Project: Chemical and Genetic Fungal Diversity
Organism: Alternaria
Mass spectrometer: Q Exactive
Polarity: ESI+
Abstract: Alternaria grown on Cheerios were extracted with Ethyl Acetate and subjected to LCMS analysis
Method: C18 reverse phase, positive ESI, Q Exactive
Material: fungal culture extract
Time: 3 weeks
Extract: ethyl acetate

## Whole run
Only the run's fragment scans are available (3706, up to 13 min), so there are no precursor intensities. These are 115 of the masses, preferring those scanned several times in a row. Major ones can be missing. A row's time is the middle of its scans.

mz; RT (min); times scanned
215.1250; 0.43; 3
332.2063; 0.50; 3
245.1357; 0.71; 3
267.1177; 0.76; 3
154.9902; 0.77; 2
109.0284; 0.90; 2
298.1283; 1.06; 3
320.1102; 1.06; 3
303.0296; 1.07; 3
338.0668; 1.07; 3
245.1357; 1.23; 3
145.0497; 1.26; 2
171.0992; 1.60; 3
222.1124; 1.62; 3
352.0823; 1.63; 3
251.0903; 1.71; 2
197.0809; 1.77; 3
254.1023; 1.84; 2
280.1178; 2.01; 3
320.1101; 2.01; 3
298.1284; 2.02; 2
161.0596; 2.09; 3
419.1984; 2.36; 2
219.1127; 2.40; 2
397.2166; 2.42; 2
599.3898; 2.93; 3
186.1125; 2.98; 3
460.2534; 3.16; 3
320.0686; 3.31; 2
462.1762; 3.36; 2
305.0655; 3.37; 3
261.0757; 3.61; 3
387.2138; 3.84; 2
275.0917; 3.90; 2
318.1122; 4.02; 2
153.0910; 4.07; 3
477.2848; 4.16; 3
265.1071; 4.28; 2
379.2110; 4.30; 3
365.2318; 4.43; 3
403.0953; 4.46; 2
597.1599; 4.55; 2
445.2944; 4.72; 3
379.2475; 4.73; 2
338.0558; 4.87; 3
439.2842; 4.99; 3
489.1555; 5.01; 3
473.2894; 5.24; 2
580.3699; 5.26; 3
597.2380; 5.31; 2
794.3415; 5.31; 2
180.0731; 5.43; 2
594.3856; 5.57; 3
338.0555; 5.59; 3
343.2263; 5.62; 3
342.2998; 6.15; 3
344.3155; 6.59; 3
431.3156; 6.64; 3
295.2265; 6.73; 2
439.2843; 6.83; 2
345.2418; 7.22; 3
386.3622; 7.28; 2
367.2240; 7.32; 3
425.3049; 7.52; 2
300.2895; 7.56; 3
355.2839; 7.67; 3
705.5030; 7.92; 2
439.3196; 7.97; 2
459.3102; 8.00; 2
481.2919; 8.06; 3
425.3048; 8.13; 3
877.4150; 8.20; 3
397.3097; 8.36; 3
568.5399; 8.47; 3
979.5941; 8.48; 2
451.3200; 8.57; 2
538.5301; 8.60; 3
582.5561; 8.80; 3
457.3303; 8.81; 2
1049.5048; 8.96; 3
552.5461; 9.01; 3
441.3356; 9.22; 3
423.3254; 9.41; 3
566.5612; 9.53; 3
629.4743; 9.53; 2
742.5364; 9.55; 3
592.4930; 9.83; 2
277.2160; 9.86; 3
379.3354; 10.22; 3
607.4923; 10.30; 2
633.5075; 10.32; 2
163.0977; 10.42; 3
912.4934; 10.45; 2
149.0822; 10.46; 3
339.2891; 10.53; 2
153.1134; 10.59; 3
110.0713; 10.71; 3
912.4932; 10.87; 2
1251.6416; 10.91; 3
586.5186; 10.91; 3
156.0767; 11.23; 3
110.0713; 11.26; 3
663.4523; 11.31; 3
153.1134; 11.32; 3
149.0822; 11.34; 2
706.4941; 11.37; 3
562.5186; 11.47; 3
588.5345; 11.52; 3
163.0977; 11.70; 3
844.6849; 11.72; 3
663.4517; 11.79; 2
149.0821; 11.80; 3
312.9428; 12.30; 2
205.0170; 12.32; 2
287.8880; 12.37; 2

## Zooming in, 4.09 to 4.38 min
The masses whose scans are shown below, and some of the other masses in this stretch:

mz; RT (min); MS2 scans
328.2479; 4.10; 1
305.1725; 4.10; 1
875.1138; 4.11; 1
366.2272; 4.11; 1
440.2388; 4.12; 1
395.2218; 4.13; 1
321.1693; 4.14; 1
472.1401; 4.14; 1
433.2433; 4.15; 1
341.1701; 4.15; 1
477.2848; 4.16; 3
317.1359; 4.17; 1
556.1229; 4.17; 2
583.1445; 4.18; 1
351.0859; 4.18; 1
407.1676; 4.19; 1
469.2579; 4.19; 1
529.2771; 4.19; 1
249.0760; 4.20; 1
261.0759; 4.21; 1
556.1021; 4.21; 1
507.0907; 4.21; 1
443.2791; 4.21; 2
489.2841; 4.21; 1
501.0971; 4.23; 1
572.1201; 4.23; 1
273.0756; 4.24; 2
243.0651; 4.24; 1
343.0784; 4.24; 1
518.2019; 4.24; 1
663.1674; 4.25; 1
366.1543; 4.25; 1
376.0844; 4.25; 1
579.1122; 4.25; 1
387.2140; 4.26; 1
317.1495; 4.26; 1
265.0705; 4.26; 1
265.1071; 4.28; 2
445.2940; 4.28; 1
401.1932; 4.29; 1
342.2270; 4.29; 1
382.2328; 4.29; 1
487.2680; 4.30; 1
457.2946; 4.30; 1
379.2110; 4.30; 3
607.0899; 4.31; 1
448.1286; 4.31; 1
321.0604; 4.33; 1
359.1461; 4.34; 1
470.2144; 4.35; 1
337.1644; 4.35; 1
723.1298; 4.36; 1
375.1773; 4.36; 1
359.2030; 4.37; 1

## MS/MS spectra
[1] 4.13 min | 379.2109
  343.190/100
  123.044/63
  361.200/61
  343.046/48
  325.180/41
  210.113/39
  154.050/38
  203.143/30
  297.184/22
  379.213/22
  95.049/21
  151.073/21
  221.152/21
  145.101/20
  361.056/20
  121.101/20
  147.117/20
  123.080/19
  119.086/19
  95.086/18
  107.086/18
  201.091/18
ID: Ion C21H31O6+, likely [M+H]+ of C21H30O6; structure open. Confidence 0.92.
Assigned peaks:
95.049 C6H7O+
95.086 C7H11+
107.086 C8H11+
119.086 C9H11+
123.044 C7H7O2+
123.080 C8H11O+
145.101 C11H13+
147.117 C11H15+
201.091 C13H13O2+
203.143 C14H19O+
297.184 C20H25O2+
325.180 C21H25O3+
343.190 C21H27O4+
361.200 C21H29O5+
379.213 precursor

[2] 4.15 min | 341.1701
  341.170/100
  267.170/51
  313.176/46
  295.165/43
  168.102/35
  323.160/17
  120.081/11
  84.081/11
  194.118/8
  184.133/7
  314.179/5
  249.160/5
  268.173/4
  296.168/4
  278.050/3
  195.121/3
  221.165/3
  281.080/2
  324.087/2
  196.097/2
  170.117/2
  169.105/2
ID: Ion C16H25N2O6+, likely [M+H]+ of C16H24N2O6; structure open. Confidence 0.86.
Assigned peaks:
84.081 C5H10N+
120.081 C8H10N+
168.102 C9H14NO2+
184.133 C10H18NO2+
194.118 C11H16NO2+
196.097 C10H14NO3+
221.165 C13H21N2O+
249.160 C14H21N2O2+
267.170 C14H23N2O3+
295.165 C15H23N2O4+
313.176 C15H25N2O5+
323.160 C16H23N2O5+
341.170 precursor

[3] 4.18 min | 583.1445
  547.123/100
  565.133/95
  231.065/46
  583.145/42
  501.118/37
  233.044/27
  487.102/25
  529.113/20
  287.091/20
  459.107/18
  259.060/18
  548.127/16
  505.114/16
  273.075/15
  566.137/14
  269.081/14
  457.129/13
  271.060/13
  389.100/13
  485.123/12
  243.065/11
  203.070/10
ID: Composition C29H27O13+; not identified further. Confidence 0.99.
Assigned peaks:
203.070 C12H11O3+
231.065 C13H11O4+
233.044 C12H9O5+
243.065 C14H11O4+
259.060 C14H11O5+
269.081 C16H13O4+
271.060 C15H11O5+
273.075 C15H13O5+
287.091 C16H15O5+
457.129 C27H21O7+
459.107 C26H19O8+
485.123 C28H21O8+
487.102 C27H19O9+
501.118 C28H21O9+
505.114 C27H21O10+
529.113 C29H21O10+
547.123 C29H23O11+
565.133 C29H25O12+
583.145 precursor

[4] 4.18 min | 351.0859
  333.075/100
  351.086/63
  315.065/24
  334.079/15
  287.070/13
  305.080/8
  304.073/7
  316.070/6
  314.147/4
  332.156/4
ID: Ion C20H15O6+, likely [M+H]+ of C20H14O6; structure open. Confidence 0.89.
Candidates for C20H14O6 [M+H]+, with the chance of each:
0.10 Stemphyltoxin II, O=C1CCC2(O)c3c(ccc(O)c31)-c1ccc(O)c3c1C2C1OC1C3=O
0.09 O=C1C=Cc2c3c4c(c(O)ccc4c4ccc(O)c1c24)C(O)C(O)C3O
0.04 Alteichin, O=C1CC(O)C2c3c(ccc(O)c31)-c1ccc(O)c3c1C2(O)C=CC3=O
0.77 something else
Assigned peaks:
287.070 C19H11O3+
305.080 C19H13O4+
315.065 C20H11O4+
333.075 C20H13O5+
351.086 precursor

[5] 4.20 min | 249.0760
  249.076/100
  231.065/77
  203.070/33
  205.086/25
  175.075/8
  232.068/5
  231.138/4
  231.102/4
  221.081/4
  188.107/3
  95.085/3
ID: Composition C13H13O5+; not identified further. Confidence 0.99.
Assigned peaks:
175.075 C11H11O2+
203.070 C12H11O3+
205.086 C12H13O3+
221.081 C12H13O4+
231.065 C13H11O4+
249.076 precursor

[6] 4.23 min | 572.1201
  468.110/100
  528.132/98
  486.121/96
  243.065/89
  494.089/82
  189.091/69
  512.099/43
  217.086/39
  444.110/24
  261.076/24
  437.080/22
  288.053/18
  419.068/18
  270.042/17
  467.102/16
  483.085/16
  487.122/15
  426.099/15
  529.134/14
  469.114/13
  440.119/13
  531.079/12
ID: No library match. Tentative formulas, best first: C18H26N3O18+ 0.23. Neutral losses: CO2 to 528.132, C2H4O2 to 512.099, C3H2O3 to 486.121.

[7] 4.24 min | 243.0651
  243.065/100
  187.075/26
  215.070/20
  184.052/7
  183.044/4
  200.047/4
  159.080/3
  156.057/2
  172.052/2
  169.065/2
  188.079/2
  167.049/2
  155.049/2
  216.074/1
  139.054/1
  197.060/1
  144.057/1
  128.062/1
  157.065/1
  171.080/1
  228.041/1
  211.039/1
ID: Composition C14H11O4+; not identified further. Confidence 1.00.
Assigned peaks:
139.054 C11H7+
155.049 C11H7O+
157.065 C11H9O+
159.080 C11H11O+
167.049 C12H7O+
169.065 C12H9O+
171.080 C12H11O+
183.044 C12H7O2+
184.052 C12H8O2+•
187.075 C12H11O2+
197.060 C13H9O2+
200.047 C12H8O3+•
215.070 C13H11O3+
243.065 precursor

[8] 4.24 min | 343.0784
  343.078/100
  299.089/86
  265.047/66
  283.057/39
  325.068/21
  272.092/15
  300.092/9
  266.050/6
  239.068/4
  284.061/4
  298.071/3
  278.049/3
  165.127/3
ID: Ion C16H16NaO7+, likely [M+Na]+ of C16H16O7; structure open. Confidence 0.96.
Assigned peaks:
239.068 C13H12NaO3+
265.047 C14H10NaO4+
283.057 C14H12NaO5+
299.089 C15H16NaO5+
325.068 C16H14NaO6+
343.078 precursor

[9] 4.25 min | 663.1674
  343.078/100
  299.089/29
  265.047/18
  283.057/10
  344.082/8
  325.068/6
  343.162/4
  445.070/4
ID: Comes out with scan 8, and the two masses fit one molecule, C16H16O7, as [M+Na]+ there and [2M+Na]+ here. The ion is then C32H32NaO14+.
Assigned peaks:
265.047 C14H10NaO4+
283.057 C14H12NaO5+
299.089 C15H16NaO5+
325.068 C16H14NaO6+
343.078 C16H16NaO7+

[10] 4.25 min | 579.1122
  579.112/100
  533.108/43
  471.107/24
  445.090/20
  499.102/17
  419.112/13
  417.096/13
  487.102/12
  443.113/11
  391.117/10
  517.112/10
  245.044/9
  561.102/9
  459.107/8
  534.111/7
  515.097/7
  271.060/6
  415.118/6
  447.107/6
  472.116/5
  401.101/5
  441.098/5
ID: Composition C29H23O13+; not identified further. Confidence 0.99.
Assigned peaks:
245.044 C13H9O5+
271.060 C15H11O5+
391.117 C23H19O6+
401.101 C24H17O6+
415.118 C25H19O6+
417.096 C24H17O7+
419.112 C24H19O7+
441.098 C26H17O7+
443.113 C26H19O7+
445.090 C25H17O8+
447.107 C25H19O8+
459.107 C26H19O8+
471.107 C27H19O8+
472.116 C27H20O8+•
487.102 C27H19O9+
499.102 C28H19O9+
515.097 C28H19O10+
517.112 C28H21O10+
533.108 C28H21O11+
561.102 C29H21O12+
579.112 precursor

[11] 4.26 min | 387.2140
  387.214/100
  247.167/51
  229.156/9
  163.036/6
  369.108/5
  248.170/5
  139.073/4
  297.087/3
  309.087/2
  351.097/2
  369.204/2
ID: Ion C21H32NaO5+, likely [M+Na]+ of C21H32O5; structure open. Confidence 0.91. Likely class: Prenol lipids.
Candidates for C21H32O5 [M+Na]+, with the chance of each:
0.04 Tricycloalternarene E, CC(CO)CCCC(C)C1=CCC2(C)OC3=C(CC12O)C(=O)C(O)CC3
0.03 Tricycloalternarene 6a, CC(CCC(O)C(C)(C)O)C1=CCC2(C)OC3=C(CC12)C(=O)CCC3O
0.03 Tricycloalternarene 6b, CC(CCC(O)C(C)(C)O)C1=CCC2(C)OC3=C(CC12)C(=O)C(O)CC3
0.90 something else
Assigned peaks:
139.073 C6H12NaO2+
163.036 C7H8NaO3+
229.156 C14H22NaO+
247.167 C14H24NaO2+
387.214 precursor

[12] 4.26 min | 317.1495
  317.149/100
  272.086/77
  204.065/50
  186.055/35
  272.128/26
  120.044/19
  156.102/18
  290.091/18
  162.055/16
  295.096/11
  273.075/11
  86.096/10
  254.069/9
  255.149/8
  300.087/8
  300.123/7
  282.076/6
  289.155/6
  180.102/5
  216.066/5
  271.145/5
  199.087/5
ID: Ion C17H21N2O4+, likely [M+H]+ of C17H20N2O4; structure open. Confidence 0.73.
Assigned peaks:
86.096 C5H12N+
120.044 C7H6NO+
156.102 C8H14NO2+
162.055 C9H8NO2+
180.102 C10H14NO2+
186.055 C11H8NO2+
199.087 C12H11N2O+
204.065 C11H10NO3+
216.066 C12H10NO3+
255.149 C16H19N2O+
271.145 C16H19N2O2+
272.128 C16H18NO3+
289.155 C16H21N2O3+
300.123 C17H18NO4+
317.149 precursor

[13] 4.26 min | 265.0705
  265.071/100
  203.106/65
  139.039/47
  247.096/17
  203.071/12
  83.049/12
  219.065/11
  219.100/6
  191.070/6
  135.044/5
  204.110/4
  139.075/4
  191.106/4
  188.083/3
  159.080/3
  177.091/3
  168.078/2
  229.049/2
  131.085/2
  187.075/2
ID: Ion C13H13O6+, likely [M+H]+ of C13H12O6; structure open.

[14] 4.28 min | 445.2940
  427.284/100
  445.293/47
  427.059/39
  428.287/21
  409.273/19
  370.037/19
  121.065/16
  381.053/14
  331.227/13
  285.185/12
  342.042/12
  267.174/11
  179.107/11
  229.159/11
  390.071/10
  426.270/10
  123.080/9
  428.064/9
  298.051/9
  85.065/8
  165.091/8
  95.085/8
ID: Ion C27H41O5+, likely [M+H]+ of C27H40O5; structure open. Confidence 0.77. Likely class: Steroids and steroid derivatives.
Assigned peaks:
85.065 C5H9O+
95.085 C7H11+
121.065 C8H9O+
123.080 C8H11O+
165.091 C10H13O2+
179.107 C11H15O2+
229.159 C16H21O+
267.174 C19H23O+
285.185 C19H25O2+
331.227 C21H31O3+
409.273 C27H37O3+
427.284 C27H39O4+
445.293 precursor

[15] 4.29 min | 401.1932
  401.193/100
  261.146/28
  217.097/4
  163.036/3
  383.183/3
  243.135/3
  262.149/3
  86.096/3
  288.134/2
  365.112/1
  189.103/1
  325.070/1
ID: Appears at about the same time as scan 1, and together they fit one molecule, C21H30O6, as [M+H]+ there and [M+Na]+ here. That would make the ion C21H30NaO6+.
Assigned peaks:
163.036 C7H8NaO3+
243.135 C14H20NaO2+
261.146 C14H22NaO3+
383.183 C21H28NaO5+
401.193 precursor

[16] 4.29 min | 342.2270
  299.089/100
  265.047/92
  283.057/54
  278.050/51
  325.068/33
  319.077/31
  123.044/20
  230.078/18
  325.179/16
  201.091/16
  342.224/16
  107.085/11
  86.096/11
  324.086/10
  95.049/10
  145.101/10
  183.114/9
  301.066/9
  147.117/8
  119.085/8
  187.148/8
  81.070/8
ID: Composition C18H32NO5+; not identified further. A better scan would help confirm this. Much of the strong signal is not assigned to this ion.

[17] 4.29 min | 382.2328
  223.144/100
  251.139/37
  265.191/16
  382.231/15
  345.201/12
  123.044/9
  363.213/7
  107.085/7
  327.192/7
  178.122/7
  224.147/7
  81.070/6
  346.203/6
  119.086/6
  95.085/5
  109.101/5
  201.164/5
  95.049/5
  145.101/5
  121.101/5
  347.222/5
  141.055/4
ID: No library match. Tentative formulas, best first: C19H32N3O5+ 0.30. Low-mass fragments fit 123.044 C7H7O2+, 119.086 C9H11+, 107.085 C8H11+, 95.085 C7H11+, 81.070 C6H9+.

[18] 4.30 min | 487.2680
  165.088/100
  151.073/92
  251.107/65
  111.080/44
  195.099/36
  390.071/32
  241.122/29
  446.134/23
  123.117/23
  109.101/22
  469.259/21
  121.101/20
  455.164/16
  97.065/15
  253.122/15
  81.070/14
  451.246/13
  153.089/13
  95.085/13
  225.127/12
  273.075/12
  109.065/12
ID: Tentative composition C28H39O7+. Confidence 0.62.
Candidates for C28H38O7 [M+H]+, with the chance of each:
0.06 Withastramonolide, CC1=C(CO)C(=O)OC(C(C)C2CCC3C4C5OC5C5(O)CC=CC(=O)C5(C)C4CC(O)C23C)C1
0.05 CC1=C(C)C(=O)OC(C(C)(O)C2CCC3C2(C)CCC2C3(O)C3OC3C3(O)CC=CC(=O)C23C)C1
0.04 18-hydroxywithanolide D, CC1=C(C)C(=O)OC(C(C)(O)C2CCC3C4CC5OC56C(O)C=CC(=O)C6(C)C4CCC32CO)C1
0.85 something else
Assigned peaks:
81.070 C6H9+
95.085 C7H11+
97.065 C6H9O+
109.065 C7H9O+
109.101 C8H13+
111.080 C7H11O+
123.117 C9H15+
225.127 C16H17O+
241.122 C16H17O2+
251.107 C17H15O2+
253.122 C17H17O2+
273.075 C15H13O5+
469.259 C28H37O6+

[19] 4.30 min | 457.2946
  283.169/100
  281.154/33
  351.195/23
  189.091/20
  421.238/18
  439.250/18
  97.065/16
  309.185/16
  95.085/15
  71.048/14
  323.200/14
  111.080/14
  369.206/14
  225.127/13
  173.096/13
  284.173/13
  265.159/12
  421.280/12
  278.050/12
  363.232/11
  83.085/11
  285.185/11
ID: Ion C28H41O5+, likely [M+H]+ of C28H40O5; structure open. Confidence 0.79.
Assigned peaks:
71.048 C4H7O+
83.085 C6H11+
95.085 C7H11+
97.065 C6H9O+
111.080 C7H11O+
173.096 C12H13O+
189.091 C12H13O2+
225.127 C16H17O+
265.159 C19H21O+
281.154 C19H21O2+
283.169 C19H23O2+
285.185 C19H25O2+
309.185 C21H25O2+
323.200 C22H27O2+
363.232 C25H31O2+
369.206 C23H29O4+

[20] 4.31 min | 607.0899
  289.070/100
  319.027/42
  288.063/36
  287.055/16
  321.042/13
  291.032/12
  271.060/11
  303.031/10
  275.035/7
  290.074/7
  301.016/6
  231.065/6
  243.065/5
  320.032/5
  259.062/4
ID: Tentative composition C30H23O12S+. Confidence 0.81.
Assigned peaks:
231.065 C13H11O4+
243.065 C14H11O4+
271.060 C15H11O5+
287.055 C15H11O6+
288.063 C15H12O6+•
289.070 C15H13O6+
291.032 C14H11O5S+
301.016 C15H9O5S+
319.027 C15H11O6S+
321.042 C15H13O6S+

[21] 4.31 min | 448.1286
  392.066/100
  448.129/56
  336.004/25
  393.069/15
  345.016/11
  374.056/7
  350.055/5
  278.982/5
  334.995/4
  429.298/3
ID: Likely metal adduct ion. Confidence 0.50.

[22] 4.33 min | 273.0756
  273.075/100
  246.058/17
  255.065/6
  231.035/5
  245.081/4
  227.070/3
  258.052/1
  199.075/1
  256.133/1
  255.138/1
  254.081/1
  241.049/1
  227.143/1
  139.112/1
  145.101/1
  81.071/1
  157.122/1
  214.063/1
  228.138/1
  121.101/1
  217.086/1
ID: Ion C15H13O5+, likely [M+H]+ of C15H12O5; structure open.

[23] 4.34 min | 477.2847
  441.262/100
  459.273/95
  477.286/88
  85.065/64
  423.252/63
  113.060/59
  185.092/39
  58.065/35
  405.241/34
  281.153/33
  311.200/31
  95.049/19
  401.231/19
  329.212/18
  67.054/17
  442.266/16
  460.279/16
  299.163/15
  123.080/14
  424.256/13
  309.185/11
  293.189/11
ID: Ion C27H41O7+, likely [M+H]+ of C27H40O7; structure open. Confidence 0.78.
Assigned peaks:
67.054 C5H7+
85.065 C5H9O+
95.049 C6H7O+
113.060 C6H9O2+
123.080 C8H11O+
299.163 C19H23O3+
311.200 C21H27O2+
329.212 C21H29O3+
401.231 C24H33O5+
405.241 C27H33O3+
423.252 C27H35O4+
441.262 C27H37O5+
459.273 C27H39O6+
477.286 precursor

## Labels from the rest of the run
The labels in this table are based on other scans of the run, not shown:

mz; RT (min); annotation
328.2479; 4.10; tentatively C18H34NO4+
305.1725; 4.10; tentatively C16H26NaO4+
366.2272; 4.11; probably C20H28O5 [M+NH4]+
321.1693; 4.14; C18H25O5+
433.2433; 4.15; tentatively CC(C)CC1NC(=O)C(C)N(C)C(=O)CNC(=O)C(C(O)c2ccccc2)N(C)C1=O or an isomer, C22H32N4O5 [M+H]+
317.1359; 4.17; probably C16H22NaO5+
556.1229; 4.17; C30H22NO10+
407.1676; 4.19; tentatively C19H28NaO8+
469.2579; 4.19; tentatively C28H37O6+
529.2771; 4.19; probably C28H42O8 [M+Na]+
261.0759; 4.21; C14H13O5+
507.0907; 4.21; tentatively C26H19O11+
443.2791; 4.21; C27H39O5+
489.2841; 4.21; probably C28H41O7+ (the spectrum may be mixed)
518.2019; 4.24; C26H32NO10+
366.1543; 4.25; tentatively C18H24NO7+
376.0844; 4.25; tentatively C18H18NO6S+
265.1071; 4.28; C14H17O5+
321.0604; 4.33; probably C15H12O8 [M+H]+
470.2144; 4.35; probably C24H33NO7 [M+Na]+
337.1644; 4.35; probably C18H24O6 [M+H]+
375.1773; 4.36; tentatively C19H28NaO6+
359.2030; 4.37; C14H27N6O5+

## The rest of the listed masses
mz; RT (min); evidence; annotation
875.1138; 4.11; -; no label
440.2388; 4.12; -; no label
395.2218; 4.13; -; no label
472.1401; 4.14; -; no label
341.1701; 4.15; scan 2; probably C16H24N2O6 [M+H]+
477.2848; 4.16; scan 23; probably C27H40O7 [M+H]+
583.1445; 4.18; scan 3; C29H27O13+
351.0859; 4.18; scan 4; probably C20H14O6 [M+H]+
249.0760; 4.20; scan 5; C13H13O5+
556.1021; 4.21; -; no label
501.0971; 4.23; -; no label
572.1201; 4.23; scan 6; no label
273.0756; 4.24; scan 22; probably C15H12O5 [M+H]+
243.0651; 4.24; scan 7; C14H11O4+
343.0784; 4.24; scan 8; probably C16H16O7 [M+Na]+
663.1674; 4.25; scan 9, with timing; probably [2M+Na]+ of the molecule that gives 343.0784 (C16H16O7)
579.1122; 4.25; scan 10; C29H23O13+
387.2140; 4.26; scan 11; probably C21H32O5 [M+Na]+
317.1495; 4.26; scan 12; probably C17H20N2O4 [M+H]+
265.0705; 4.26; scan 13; probably C13H12O6 [M+H]+
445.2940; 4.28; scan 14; probably C27H40O5 [M+H]+
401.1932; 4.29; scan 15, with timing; probably [M+Na]+ of the molecule that gives 379.2110 (C21H30O6)
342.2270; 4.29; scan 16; probably C18H32NO5+ (the spectrum may be mixed)
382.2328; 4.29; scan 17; no label
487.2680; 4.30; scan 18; tentatively C28H39O7+
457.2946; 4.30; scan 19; probably C28H40O5 [M+H]+
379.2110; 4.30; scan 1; probably C21H30O6 [M+H]+
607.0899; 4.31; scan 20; tentatively C30H23O12S+
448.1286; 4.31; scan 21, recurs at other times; probably a metal adduct ion (perhaps background, or a peak's tail)
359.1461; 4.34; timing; probably [M+Na]+ of the molecule that gives 337.1644 (C18H24O6)
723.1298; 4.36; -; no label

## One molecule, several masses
- At 4.24 min, 2 masses probably come from one molecule, C16H16O7: 343.0784 [M+Na]+ and 663.1674 [2M+Na]+.
- At 4.30 min, 2 masses probably come from one molecule, C21H30O6: 379.2110 [M+H]+ and 401.1932 [M+Na]+.
- At 4.35 min, 2 masses probably come from one molecule, C18H24O6: 337.1644 [M+H]+ and 359.1461 [M+Na]+.